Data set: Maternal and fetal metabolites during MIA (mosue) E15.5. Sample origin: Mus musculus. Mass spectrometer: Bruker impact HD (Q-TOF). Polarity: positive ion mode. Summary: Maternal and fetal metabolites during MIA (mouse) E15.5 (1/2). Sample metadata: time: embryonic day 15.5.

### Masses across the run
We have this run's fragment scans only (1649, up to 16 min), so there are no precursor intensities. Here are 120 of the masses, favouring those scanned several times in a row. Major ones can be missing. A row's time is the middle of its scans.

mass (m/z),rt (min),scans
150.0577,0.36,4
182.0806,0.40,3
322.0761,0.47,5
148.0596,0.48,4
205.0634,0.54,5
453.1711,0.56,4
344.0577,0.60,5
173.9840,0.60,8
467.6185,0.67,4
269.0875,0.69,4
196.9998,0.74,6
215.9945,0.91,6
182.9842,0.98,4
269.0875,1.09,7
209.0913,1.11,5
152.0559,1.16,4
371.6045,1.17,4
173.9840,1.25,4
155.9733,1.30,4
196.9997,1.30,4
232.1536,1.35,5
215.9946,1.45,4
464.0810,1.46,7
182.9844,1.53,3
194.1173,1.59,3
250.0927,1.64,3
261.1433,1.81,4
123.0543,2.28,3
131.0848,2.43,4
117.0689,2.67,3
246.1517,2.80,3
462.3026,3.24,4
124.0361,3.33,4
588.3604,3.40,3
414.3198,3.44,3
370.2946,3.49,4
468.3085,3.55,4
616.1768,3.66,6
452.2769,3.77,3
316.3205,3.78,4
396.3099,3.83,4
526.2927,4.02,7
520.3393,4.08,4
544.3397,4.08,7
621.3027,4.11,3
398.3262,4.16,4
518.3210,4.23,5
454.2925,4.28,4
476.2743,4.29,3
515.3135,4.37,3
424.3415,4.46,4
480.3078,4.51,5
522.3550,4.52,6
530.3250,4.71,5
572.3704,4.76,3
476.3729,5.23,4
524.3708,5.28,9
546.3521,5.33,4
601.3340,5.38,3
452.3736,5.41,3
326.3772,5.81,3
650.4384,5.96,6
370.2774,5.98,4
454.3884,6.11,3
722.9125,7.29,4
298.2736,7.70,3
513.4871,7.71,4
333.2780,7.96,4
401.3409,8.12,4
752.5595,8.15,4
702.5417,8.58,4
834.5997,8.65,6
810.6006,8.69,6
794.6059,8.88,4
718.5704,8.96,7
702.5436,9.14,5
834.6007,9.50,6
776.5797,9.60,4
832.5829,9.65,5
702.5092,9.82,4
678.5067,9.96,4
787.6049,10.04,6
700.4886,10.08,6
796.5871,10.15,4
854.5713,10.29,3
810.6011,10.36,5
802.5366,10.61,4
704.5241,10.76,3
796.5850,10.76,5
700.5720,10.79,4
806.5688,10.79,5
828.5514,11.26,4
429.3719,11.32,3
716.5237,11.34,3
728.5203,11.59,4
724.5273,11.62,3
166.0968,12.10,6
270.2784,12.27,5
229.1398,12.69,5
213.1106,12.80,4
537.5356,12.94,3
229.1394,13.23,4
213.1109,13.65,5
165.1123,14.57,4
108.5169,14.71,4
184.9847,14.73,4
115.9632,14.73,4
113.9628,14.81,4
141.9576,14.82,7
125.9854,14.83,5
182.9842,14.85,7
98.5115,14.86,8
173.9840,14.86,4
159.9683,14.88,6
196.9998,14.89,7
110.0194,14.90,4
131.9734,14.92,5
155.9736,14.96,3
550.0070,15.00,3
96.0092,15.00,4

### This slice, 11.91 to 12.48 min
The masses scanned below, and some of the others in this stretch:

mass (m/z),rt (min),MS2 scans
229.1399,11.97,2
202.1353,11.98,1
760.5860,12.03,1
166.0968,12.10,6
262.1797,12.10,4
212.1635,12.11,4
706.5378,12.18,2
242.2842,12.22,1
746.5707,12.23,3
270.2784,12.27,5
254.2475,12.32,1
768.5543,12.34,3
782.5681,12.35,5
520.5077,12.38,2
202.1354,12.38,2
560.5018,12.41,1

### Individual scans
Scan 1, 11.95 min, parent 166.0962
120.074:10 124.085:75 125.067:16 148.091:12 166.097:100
Best ion formula, uncertain: C8H12N3O+. This scan alone may not settle the call.

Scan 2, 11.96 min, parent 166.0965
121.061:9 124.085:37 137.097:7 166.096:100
C8H12N3O+; most likely C8H11N3O as [M+H]+. No structure assigned. This scan alone may not settle the call.
Peak formulas, by exact mass:
124.085 = C6H10N3+ loss of C2H2O
166.096 = C8H12N3O+ (precursor)

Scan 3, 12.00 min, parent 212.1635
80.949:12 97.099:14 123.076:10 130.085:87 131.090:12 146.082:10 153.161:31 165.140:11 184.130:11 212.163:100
The ion is C12H22NO2+. This scan alone may not settle the call.

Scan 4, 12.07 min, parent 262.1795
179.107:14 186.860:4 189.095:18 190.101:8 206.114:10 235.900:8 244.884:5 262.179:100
Best ion formula, uncertain: C16H24NO2+.

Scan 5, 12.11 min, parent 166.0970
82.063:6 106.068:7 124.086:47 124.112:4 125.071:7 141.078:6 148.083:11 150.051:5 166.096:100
C8H12N3O+; most likely C8H11N3O as [M+H]+. No structure assigned.
Peak formulas, by exact mass:
124.086 = C6H10N3+ loss of C2H2O
125.071 = C6H9N2O+ loss of C2H3N
166.096 = C8H12N3O+ (precursor)
Chance of each structure for C8H11N3O [M+H]+:
CC(=O)Nc1cc(C)cc(N)n1 (in silico) (0.06)
CC(=O)Nc1ccc(C)c(N)n1 (in silico) (0.03)
CC(=O)Nc1nc(N)ccc1C (in silico) (0.03)
something else (0.88)

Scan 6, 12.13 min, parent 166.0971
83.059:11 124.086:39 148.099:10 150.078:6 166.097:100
C8H12N3O+; most likely C8H11N3O as [M+H]+. No structure assigned.
Peak formulas, by exact mass:
83.059 = C4H7N2+ loss of C4H5NO
124.086 = C6H10N3+ loss of C2H2O
150.078 = C8H10N2O+•
166.097 = C8H12N3O+ (precursor)

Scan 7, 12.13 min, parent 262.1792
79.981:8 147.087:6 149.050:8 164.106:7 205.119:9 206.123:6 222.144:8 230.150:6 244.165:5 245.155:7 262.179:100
The ion is C16H24NO2+.

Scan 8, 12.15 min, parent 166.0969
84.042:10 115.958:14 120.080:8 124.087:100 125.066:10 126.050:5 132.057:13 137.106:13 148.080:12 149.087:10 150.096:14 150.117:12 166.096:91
The ion is C8H12N3O+. This scan alone may not settle the call.

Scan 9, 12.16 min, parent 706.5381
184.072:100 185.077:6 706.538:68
C38H77NO8P+; most likely C38H76NO8P as [M+H]+. No structure assigned. Class: Glycerophospholipids.
Peak formulas, by exact mass:
184.072 = C5H15NO4P+
706.538 = C38H77NO8P+ (precursor)

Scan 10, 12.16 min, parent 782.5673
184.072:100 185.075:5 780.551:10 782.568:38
Best ion formula, uncertain: C44H81NO8P+. Class: Glycerophospholipids.
Peak formulas, by exact mass:
184.072 = C5H15NO4P+
782.568 = C44H81NO8P+ (precursor)

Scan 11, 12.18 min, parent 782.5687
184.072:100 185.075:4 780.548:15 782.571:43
Best ion formula, uncertain: C44H81NO8P+. Class: Glycerophospholipids.
Peak formulas, by exact mass:
184.072 = C5H15NO4P+
782.571 = C44H81NO8P+ (precursor)

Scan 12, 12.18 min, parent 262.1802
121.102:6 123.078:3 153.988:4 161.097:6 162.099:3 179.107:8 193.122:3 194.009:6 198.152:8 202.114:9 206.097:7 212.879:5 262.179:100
Best ion formula, uncertain: C16H24NO2+.

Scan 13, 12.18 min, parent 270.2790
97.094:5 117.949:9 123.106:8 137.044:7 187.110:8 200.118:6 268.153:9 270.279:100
Best ion formula, uncertain: C17H36NO+. This scan alone may not settle the call.

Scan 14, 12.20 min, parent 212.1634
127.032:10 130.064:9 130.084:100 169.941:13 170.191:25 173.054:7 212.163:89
Best ion formula, uncertain: C12H22NO2+. This scan alone may not settle the call.

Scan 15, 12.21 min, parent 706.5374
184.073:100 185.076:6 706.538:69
C38H77NO8P+; most likely C38H76NO8P as [M+H]+. No structure assigned. Class: Glycerophospholipids.
Peak formulas, by exact mass:
184.073 = C5H15NO4P+
706.538 = C38H77NO8P+ (precursor)

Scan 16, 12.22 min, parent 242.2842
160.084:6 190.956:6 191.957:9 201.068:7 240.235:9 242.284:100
The ion is C16H36N+.

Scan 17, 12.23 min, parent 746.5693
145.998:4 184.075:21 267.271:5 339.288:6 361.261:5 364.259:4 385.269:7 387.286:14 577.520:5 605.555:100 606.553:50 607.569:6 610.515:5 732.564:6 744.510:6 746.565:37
The ion is C41H81NO8P+.

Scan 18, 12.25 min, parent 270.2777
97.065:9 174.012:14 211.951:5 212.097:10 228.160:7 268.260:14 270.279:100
Best ion formula, uncertain: C17H36NO+. This scan alone may not settle the call.

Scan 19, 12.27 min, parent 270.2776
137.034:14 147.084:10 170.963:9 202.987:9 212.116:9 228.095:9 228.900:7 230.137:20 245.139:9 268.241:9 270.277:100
Best ion formula, uncertain: C17H36NO+. This scan alone may not settle the call.

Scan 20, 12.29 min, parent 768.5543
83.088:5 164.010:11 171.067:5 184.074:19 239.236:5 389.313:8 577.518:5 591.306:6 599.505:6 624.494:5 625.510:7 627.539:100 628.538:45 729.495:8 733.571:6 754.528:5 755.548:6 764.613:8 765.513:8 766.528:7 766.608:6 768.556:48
Best ion formula, uncertain: C43H79NO8P+.

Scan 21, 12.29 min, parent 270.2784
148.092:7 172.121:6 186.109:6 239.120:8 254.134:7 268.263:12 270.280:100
Best ion formula, uncertain: C17H36NO+.

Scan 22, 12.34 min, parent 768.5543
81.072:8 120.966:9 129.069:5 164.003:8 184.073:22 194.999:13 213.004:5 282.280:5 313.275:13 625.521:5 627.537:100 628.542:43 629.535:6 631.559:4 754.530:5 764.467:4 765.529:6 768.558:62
Fragments with one fitting formula: 129.069 C10H9+. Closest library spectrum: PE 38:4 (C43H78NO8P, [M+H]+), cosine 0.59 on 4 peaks; too weak to name it.

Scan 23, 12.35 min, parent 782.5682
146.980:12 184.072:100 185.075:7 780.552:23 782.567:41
Best ion formula, uncertain: C44H81NO8P+. Class: Glycerophospholipids.
Peak formulas, by exact mass:
184.072 = C5H15NO4P+
782.567 = C44H81NO8P+ (precursor)

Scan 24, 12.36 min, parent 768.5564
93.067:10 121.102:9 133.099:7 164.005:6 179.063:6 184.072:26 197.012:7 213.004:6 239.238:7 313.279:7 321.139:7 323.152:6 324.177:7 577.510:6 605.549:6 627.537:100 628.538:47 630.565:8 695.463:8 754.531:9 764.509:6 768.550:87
Best ion formula, uncertain: C43H79NO8P+.

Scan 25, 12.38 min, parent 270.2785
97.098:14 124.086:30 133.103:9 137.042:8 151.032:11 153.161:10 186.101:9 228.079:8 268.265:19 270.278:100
Best ion formula, uncertain: C17H36NO+.

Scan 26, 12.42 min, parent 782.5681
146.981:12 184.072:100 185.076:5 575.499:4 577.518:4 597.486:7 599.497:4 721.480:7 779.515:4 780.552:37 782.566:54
Best ion formula, uncertain: C44H81NO8P+. Class: Glycerophospholipids.
Peak formulas, by exact mass:
184.072 = C5H15NO4P+
575.499 = C37H67O4+
577.518 = C37H69O4+
597.486 = C39H65O4+
599.497 = C39H67O4+ loss of C5H14NO4P
782.566 = C44H81NO8P+ (precursor)

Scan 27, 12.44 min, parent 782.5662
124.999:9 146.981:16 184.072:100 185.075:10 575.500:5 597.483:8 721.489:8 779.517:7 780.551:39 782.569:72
Best ion formula, uncertain: C44H81NO8P+. Class: Glycerophospholipids.
Peak formulas, by exact mass:
124.999 = C2H6O4P+
184.072 = C5H15NO4P+
575.500 = C37H67O4+
782.569 = C44H81NO8P+ (precursor)

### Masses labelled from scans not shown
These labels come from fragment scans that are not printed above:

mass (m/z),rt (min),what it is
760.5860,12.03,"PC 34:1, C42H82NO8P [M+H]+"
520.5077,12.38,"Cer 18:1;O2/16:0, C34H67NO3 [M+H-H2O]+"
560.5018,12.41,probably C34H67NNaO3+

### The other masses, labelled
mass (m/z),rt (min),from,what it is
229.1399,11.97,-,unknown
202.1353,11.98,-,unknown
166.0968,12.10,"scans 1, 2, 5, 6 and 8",probably C8H11N3O [M+H]+
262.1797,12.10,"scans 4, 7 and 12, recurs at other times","tentatively C16H24NO2+ (perhaps background, or a peak's tail)"
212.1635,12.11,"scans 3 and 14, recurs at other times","probably C12H22NO2+ (perhaps background, or a peak's tail)"
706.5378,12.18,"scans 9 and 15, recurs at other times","probably C38H76NO8P [M+H]+ (perhaps background, or a peak's tail)"
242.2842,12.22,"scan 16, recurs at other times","probably C16H36N+ (perhaps background, or a peak's tail)"
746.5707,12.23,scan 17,probably C41H81NO8P+
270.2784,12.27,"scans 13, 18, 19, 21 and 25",tentatively C17H36NO+
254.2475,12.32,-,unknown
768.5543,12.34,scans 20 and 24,tentatively C43H79NO8P+
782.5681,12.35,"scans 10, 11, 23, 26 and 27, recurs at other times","tentatively C44H81NO8P+ (perhaps background, or a peak's tail)"
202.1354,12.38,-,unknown